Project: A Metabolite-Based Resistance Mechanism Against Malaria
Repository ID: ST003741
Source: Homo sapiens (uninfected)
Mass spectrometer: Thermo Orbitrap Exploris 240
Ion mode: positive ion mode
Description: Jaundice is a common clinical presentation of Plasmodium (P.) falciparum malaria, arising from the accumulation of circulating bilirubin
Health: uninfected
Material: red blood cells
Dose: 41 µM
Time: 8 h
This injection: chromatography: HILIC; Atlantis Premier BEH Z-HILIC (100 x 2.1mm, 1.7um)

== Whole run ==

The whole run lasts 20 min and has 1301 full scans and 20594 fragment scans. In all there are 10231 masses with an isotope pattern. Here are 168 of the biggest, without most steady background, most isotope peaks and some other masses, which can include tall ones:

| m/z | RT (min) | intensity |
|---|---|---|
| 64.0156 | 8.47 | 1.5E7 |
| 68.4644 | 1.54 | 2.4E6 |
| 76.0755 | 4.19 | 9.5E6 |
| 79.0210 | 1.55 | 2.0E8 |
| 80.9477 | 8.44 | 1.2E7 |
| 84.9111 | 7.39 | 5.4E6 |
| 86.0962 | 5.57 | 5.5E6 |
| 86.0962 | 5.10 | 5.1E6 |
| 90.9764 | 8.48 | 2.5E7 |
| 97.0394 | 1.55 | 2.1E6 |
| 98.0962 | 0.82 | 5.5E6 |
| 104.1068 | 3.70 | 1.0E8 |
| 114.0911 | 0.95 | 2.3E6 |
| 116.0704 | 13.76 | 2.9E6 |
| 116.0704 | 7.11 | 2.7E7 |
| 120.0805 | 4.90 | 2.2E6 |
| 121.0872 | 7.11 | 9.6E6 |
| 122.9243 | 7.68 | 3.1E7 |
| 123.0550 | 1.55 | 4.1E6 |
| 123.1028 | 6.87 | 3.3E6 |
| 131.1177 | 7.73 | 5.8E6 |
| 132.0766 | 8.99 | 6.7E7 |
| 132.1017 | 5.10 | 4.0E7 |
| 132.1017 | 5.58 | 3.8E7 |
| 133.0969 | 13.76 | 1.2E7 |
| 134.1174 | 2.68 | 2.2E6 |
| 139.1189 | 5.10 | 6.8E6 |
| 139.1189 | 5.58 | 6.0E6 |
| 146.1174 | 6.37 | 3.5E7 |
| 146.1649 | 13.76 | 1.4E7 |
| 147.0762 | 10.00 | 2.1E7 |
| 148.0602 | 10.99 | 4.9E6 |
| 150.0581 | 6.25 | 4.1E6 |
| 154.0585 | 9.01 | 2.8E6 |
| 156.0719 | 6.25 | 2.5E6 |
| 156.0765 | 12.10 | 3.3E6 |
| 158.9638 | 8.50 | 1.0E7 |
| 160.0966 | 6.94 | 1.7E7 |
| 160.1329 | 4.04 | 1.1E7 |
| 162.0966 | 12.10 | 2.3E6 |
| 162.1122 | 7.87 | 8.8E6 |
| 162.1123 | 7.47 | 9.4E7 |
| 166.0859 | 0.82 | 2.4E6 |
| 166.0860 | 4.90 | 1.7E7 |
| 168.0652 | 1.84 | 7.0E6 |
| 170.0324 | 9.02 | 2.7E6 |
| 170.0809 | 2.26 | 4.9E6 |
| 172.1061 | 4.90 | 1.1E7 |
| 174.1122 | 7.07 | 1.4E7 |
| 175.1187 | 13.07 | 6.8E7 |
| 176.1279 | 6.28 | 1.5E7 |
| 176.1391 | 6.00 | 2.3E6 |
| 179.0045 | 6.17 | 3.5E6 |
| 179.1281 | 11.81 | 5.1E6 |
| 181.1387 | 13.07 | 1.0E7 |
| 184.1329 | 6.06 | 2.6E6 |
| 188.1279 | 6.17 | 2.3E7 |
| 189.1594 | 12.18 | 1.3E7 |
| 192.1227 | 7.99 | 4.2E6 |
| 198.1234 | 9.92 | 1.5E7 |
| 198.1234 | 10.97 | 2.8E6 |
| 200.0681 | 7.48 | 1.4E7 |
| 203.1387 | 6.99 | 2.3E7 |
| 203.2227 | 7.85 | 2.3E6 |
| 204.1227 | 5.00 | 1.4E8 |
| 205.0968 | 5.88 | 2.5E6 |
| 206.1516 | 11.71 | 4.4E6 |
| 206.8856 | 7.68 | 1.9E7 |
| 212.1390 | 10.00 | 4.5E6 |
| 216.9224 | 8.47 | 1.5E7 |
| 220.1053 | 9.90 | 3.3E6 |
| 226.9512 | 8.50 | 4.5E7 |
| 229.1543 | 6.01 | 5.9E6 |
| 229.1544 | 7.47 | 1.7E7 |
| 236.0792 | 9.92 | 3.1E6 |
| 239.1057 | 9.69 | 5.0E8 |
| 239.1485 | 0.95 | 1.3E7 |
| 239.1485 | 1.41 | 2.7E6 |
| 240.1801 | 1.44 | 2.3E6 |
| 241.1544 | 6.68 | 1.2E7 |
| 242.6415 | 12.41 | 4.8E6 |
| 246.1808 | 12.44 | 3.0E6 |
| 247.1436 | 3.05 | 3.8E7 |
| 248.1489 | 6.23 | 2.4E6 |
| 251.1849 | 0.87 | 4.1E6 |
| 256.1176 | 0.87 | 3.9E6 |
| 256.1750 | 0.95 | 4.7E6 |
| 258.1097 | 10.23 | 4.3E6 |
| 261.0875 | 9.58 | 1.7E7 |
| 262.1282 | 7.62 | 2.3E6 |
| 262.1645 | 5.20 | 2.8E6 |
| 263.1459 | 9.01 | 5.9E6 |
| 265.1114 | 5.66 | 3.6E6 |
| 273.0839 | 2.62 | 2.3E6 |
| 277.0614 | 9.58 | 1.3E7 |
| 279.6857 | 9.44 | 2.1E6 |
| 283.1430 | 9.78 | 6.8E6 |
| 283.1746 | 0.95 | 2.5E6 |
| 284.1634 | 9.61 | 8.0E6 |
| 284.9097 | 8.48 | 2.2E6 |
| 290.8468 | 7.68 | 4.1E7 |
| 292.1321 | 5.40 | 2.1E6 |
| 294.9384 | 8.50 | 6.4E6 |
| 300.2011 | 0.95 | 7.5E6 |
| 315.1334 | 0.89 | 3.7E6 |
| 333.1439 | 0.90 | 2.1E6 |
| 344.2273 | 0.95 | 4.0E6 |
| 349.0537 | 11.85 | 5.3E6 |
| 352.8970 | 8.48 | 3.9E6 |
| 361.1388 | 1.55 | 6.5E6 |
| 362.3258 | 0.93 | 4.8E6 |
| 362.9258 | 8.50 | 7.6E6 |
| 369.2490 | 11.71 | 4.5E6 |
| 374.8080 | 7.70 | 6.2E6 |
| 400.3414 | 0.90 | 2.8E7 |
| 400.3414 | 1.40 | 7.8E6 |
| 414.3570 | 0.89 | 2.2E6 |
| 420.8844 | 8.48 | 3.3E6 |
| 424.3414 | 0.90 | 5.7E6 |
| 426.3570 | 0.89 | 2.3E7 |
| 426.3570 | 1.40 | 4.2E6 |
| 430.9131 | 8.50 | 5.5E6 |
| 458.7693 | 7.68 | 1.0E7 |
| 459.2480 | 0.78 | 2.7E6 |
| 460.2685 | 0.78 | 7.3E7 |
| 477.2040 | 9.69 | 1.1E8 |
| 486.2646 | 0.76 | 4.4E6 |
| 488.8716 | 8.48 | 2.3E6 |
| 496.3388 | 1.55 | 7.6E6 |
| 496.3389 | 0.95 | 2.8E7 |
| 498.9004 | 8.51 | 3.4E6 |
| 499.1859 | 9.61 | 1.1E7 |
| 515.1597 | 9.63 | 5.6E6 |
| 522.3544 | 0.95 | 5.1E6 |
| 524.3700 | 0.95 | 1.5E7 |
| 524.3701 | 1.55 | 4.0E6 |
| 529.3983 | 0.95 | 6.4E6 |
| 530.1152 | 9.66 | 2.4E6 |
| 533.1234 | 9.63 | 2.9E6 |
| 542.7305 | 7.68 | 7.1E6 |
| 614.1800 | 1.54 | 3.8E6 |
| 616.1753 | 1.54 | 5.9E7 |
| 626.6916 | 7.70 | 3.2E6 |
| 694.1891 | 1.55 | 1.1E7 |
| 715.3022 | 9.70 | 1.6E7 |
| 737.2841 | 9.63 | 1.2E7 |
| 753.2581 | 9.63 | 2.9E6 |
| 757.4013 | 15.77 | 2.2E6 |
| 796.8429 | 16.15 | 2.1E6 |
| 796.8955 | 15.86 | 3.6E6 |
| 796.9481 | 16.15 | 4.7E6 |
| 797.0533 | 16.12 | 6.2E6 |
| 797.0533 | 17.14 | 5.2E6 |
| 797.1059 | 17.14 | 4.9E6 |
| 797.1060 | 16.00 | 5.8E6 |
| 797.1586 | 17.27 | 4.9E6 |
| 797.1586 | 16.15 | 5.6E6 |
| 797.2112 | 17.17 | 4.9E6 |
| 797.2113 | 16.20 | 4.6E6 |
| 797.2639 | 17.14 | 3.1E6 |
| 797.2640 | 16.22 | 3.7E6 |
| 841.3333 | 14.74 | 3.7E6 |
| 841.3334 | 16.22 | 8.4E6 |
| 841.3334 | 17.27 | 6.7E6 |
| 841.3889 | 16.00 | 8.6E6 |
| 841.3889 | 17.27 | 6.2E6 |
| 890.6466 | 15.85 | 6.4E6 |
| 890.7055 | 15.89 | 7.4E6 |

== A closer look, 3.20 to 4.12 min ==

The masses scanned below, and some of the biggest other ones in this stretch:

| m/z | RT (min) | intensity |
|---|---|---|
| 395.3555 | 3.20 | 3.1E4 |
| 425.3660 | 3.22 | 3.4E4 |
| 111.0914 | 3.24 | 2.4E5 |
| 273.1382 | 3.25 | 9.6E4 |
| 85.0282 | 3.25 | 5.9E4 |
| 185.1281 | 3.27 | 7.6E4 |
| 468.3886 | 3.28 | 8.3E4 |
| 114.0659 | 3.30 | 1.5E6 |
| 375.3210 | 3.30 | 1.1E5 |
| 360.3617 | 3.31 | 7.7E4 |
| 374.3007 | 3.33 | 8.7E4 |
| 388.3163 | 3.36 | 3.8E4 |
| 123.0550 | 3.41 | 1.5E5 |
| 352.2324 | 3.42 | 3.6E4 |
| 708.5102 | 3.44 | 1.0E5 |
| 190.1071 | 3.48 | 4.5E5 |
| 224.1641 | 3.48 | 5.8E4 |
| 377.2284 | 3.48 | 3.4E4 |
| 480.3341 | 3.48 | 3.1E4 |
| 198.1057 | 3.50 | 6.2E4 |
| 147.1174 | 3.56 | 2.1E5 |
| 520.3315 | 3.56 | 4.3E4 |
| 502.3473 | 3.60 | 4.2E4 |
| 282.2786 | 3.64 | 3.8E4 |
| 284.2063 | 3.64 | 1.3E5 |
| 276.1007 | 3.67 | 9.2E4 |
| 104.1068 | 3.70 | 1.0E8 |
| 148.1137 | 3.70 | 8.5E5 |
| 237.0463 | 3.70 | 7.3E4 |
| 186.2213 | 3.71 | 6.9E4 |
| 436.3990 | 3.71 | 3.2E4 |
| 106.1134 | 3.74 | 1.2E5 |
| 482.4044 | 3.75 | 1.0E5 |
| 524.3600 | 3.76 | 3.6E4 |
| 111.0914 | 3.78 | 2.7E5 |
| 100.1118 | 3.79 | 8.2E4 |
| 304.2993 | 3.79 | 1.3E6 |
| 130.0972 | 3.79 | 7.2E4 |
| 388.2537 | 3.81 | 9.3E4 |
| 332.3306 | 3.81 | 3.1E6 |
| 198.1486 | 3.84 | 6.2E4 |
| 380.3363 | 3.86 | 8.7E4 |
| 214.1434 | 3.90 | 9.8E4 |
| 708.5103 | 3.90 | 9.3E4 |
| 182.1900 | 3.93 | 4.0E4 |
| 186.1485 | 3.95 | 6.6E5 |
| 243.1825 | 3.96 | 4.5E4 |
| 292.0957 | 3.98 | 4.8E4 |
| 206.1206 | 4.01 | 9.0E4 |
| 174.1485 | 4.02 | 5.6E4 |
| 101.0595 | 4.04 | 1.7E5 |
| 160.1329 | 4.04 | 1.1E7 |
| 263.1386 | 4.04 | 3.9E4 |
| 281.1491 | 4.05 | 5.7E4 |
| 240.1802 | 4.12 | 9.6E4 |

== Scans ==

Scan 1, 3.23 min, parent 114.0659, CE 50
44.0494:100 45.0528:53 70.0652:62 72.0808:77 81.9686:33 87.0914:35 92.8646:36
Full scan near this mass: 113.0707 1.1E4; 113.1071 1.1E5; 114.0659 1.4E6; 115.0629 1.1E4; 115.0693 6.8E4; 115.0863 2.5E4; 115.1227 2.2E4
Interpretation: Likely formula C4H7N3O ([M+H]+, ion C4H8N3O+). Some main peaks are unassigned, so the spectrum may be mixed.

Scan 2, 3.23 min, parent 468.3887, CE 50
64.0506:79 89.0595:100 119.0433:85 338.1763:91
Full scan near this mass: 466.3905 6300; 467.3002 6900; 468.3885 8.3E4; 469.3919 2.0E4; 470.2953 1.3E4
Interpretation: Tentative composition C24H54NO7+.

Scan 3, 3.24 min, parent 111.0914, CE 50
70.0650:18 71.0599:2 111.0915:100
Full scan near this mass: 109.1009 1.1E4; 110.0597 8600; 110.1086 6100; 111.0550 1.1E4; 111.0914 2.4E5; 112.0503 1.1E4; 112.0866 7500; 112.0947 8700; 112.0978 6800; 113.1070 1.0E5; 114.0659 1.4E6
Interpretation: Ion formula C6H11N2+; adduct and structure open. This scan alone may not settle the call.
Peaks: m/z 70.0650 C4H8N+ (C2H3N lost) | m/z 71.0599 C3H7N2+ (C3H4 lost) | m/z 111.0915 C6H11N2+ (precursor)

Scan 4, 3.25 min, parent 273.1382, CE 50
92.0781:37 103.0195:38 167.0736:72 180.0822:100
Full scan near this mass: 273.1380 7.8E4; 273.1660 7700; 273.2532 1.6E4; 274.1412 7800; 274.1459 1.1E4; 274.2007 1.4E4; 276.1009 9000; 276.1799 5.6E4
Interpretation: Ion formula C19H17N2+; adduct and structure open. This scan alone may not settle the call.

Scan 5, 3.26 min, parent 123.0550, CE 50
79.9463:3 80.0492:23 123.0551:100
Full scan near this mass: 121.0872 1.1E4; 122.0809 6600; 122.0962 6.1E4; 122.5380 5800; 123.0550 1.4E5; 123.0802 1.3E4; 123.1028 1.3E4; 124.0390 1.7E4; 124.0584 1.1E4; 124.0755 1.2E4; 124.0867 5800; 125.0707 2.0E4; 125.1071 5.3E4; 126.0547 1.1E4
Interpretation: Likely Nicotinamide, NC(=O)c1cccnc1 (C6H6N2O, [M+H]+). Class: Pyridines and derivatives. This scan alone may not settle the call.
Peaks: m/z 80.0492 C5H6N+ (HNCO lost) | m/z 123.0551 C6H7N2O+ (precursor)
Ranked candidates for C6H6N2O [M+H]+: Nicotinamide, NC(=O)c1cccnc1 83% | Isonicotinamide, NC(=O)c1ccncc1 7% | not listed 10%

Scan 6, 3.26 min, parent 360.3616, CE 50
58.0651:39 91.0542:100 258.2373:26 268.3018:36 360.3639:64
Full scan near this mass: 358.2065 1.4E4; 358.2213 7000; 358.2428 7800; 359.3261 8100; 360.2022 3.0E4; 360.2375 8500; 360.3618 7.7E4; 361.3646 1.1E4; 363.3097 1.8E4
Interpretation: Tentatively Cetalkonium, CCCCCCCCCCCCCCCC[N+](C)(C)Cc1ccccc1 or a related isomer (C25H46N, [M]+).
Peaks: m/z 58.0651 C3H8N+ | m/z 91.0542 C7H7+ | m/z 360.3639 C25H46N+ (precursor)

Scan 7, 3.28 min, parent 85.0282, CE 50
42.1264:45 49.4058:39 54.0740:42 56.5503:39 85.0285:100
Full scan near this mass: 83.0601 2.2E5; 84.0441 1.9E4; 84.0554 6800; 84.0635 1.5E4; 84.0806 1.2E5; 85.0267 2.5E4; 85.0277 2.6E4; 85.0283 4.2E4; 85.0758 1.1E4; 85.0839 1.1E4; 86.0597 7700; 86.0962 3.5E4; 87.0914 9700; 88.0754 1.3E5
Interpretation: Tentative composition C4H5O2+. Possibly formed in the source. Some main peaks are unassigned, so the spectrum may be mixed. The spectrum may be mixed.

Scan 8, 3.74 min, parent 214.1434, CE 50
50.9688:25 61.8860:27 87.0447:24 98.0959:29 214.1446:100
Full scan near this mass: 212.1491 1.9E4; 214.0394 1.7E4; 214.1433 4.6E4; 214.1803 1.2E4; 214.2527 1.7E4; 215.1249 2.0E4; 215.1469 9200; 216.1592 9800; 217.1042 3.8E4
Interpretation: Ion formula C11H20NO3+; adduct and structure open.
Peaks: m/z 87.0447 C4H7O2+ | m/z 98.0959 C6H12N+ | m/z 214.1446 C11H20NO3+ (precursor)

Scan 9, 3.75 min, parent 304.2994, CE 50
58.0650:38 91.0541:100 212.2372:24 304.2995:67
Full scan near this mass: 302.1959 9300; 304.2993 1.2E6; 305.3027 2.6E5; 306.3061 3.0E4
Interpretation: Benzododecinium, CCCCCCCCCCCC[N+](C)(C)Cc1ccccc1 or a close isomer (C21H38N, [M]+). Class: Benzene and substituted derivatives.
Peaks: m/z 58.0650 C3H8N+ | m/z 91.0541 C7H7+ | m/z 212.2372 C14H30N+ (C7H8 lost) | m/z 304.2995 C21H38N+ (precursor)

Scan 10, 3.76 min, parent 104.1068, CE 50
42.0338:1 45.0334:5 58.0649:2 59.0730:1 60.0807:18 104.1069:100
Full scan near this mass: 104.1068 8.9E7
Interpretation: Best structure, with high confidence: Choline, C[N+](C)(C)CCO (C5H14NO, [M]+).
Peaks: m/z 42.0338 C2H4N+ | m/z 45.0334 C2H5O+ (C3H9N lost) | m/z 58.0649 C3H8N+ dimethyliminium | m/z 60.0807 C3H10N+ protonated trimethylamine | m/z 104.1069 C5H14NO+ (precursor)
Ranked candidates for C5H14NO [M]+: Choline, C[N+](C)(C)CCO 95% | not listed 5%

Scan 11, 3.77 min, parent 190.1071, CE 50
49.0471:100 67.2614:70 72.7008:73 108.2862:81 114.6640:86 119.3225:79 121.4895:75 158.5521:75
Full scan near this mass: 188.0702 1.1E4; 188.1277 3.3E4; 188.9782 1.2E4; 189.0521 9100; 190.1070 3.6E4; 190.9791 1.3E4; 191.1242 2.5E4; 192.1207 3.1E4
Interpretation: Ion formula C8H16NO4+; adduct and structure open. This scan alone may not settle the call. Some main peaks are unassigned, so the spectrum may be mixed.

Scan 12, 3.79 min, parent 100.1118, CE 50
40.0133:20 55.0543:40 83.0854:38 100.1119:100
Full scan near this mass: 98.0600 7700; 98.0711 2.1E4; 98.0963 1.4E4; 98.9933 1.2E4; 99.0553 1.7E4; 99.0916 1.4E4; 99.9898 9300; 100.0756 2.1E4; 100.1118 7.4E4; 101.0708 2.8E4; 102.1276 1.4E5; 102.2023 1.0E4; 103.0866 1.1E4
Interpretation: Ion formula C6H14N+; adduct and structure open.
Peaks: m/z 55.0543 C4H7+ (C2H7N lost) | m/z 83.0854 C6H11+ (NH3 lost) | m/z 100.1119 C6H14N+ (precursor)

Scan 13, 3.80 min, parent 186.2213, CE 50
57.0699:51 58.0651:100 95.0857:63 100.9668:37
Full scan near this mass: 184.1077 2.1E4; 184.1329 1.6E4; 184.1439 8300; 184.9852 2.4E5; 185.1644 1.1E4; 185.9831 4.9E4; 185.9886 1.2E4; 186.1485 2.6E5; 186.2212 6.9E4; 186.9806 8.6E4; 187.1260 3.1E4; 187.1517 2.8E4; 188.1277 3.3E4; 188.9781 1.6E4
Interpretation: Ion formula C12H28N+; adduct and structure open.
Peaks: m/z 57.0699 C4H9+ | m/z 58.0651 C3H8N+

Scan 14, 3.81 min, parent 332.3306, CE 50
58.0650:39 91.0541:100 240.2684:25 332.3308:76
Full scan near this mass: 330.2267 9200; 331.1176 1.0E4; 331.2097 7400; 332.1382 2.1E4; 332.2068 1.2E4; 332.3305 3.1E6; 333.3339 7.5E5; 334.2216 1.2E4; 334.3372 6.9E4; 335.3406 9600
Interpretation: Benzyl-dimethyl-tetradecylammonium, CCCCCCCCCCCCCC[N+](C)(C)Cc1ccccc1 or a close isomer (C23H42N, [M]+).
Peaks: m/z 58.0650 C3H8N+ | m/z 91.0541 C7H7+ | m/z 240.2684 C16H34N+ (C7H8 lost) | m/z 332.3308 C23H42N+ (precursor)

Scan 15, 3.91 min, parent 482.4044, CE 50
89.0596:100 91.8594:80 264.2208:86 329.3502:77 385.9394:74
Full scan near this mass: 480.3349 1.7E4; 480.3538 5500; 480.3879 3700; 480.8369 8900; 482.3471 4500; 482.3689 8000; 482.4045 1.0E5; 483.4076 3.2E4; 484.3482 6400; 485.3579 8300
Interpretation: Tentative composition C25H56NO7+. This scan alone may not settle the call. Some main peaks are unassigned, so the spectrum may be mixed.

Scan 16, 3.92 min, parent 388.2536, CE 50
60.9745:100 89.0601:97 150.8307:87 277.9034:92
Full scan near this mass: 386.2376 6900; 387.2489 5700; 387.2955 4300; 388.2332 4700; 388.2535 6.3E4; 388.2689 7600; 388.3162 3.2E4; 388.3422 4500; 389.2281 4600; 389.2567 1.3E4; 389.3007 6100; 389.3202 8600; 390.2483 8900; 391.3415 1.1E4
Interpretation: Tentative composition C16H38NO9+. This scan alone may not settle the call. Some main peaks are unassigned, so the spectrum may be mixed.

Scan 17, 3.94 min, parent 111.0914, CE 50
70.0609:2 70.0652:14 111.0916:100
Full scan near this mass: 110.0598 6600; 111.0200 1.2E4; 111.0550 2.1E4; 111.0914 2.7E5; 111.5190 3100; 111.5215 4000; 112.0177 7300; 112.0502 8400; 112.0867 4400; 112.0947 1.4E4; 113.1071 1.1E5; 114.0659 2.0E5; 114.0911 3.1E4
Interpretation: Ion formula C6H11N2+; adduct and structure open. This scan alone may not settle the call.
Peaks: m/z 70.0652 C4H8N+ (C2H3N lost) | m/z 111.0916 C6H11N2+ (precursor)

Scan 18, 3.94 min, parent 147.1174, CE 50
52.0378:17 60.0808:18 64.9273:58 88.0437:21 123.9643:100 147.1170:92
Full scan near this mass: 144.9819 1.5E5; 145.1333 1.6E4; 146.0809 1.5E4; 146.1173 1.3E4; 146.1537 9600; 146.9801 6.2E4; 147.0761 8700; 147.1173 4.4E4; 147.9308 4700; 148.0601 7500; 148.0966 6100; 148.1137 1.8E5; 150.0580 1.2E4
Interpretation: Unknown. The spectrum may be mixed.

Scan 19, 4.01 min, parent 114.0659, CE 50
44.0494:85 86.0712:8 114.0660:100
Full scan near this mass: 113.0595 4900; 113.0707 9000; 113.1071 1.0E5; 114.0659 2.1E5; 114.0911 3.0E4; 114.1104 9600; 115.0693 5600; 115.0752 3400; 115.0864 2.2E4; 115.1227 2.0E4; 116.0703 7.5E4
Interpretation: Likely Creatinine, CN1CC(=O)NC1=N (C4H7N3O, [M+H]+).
Peaks: m/z 44.0494 C2H6N+ (C2H2N2O lost) | m/z 86.0712 C3H8N3+ (CO lost) | m/z 114.0660 C4H8N3O+ (precursor)
Ranked candidates for C4H7N3O [M+H]+: Creatinine, CN1CC(=O)NC1=N 85% | not listed 15%

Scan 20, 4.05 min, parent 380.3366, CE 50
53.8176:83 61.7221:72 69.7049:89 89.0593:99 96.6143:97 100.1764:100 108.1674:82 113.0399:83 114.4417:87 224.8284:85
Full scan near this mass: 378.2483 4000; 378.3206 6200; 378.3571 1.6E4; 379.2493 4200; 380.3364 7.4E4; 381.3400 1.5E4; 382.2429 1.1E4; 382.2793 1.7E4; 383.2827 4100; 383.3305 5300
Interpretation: Tentative composition C20H46NO5+. Some main peaks are unassigned, so the spectrum may be mixed.

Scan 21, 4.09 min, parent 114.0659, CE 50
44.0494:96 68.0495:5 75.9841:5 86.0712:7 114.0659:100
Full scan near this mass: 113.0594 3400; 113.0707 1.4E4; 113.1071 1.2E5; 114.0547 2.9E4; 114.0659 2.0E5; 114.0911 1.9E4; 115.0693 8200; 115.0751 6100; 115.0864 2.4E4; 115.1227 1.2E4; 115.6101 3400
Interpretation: Likely Creatinine, CN1CC(=O)NC1=N (C4H7N3O, [M+H]+).
Peaks: m/z 44.0494 C2H6N+ (C2H2N2O lost) | m/z 86.0712 C3H8N3+ (CO lost) | m/z 114.0659 C4H8N3O+ (precursor)
Ranked candidates for C4H7N3O [M+H]+: Creatinine, CN1CC(=O)NC1=N 85% | not listed 15%

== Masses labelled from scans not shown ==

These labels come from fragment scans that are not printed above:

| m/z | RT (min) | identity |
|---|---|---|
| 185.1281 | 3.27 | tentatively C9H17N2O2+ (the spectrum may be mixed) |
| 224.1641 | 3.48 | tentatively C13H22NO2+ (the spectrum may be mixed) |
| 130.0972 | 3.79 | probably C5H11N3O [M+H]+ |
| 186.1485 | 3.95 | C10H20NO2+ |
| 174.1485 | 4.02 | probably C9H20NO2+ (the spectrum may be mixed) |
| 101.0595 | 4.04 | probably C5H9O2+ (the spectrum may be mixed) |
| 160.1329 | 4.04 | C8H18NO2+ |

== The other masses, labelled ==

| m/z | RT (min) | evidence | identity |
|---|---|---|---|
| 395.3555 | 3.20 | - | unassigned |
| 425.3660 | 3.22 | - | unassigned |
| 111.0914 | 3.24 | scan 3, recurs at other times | probably C6H11N2+ (perhaps background, or a peak's tail) |
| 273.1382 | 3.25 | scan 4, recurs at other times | probably C19H17N2+ (perhaps background, or a peak's tail) |
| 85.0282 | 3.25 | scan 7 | tentatively C4H5O2+ (the spectrum may be mixed) |
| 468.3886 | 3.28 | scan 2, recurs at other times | tentatively C24H54NO7+ (perhaps background, or a peak's tail) |
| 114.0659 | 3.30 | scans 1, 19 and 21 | likely Creatinine, C4H7N3O [M+H]+ |
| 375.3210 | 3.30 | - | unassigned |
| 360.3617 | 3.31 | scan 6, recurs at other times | tentatively Cetalkonium or an isomer, C25H46N [M]+, usually a lab contaminant (perhaps background, or a peak's tail) |
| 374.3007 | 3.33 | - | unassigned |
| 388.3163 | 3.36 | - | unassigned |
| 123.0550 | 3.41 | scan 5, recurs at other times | likely Nicotinamide, C6H6N2O [M+H]+ (perhaps background, or a peak's tail) |
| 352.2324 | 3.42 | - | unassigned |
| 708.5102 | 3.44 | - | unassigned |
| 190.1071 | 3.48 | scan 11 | probably C8H16NO4+ (the spectrum may be mixed) |
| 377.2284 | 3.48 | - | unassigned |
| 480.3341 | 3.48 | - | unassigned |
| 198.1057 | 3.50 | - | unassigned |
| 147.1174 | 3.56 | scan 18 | unassigned |
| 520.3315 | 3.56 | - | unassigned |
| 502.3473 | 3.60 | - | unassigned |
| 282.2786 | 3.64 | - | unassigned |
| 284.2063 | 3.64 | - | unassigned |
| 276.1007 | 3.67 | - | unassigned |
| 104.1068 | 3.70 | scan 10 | Choline, C5H14NO [M]+ |
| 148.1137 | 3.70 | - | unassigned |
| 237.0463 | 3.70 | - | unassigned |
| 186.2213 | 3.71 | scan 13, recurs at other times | C12H28N+ (perhaps background, or a peak's tail) |
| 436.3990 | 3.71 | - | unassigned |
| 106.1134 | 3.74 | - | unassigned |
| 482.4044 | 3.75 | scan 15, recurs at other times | tentatively C25H56NO7+ (the spectrum may be mixed) (perhaps background, or a peak's tail) |
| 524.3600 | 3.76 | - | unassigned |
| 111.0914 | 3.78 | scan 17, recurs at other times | probably C6H11N2+ (perhaps background, or a peak's tail) |
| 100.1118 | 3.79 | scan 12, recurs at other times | C6H14N+ (perhaps background, or a peak's tail) |
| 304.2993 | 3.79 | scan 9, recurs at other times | Benzododecinium or an isomer, C21H38N [M]+, usually a lab contaminant (perhaps background, or a peak's tail) |
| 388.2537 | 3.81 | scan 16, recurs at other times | tentatively C16H38NO9+ (the spectrum may be mixed) (perhaps background, or a peak's tail) |
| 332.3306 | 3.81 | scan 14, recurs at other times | Benzyl-dimethyl-tetradecylammonium or an isomer, C23H42N [M]+, usually a lab contaminant (perhaps background, or a peak's tail) |
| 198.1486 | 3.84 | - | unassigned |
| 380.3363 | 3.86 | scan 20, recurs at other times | tentatively C20H46NO5+ (the spectrum may be mixed) (perhaps background, or a peak's tail) |
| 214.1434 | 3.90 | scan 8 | C11H20NO3+ |
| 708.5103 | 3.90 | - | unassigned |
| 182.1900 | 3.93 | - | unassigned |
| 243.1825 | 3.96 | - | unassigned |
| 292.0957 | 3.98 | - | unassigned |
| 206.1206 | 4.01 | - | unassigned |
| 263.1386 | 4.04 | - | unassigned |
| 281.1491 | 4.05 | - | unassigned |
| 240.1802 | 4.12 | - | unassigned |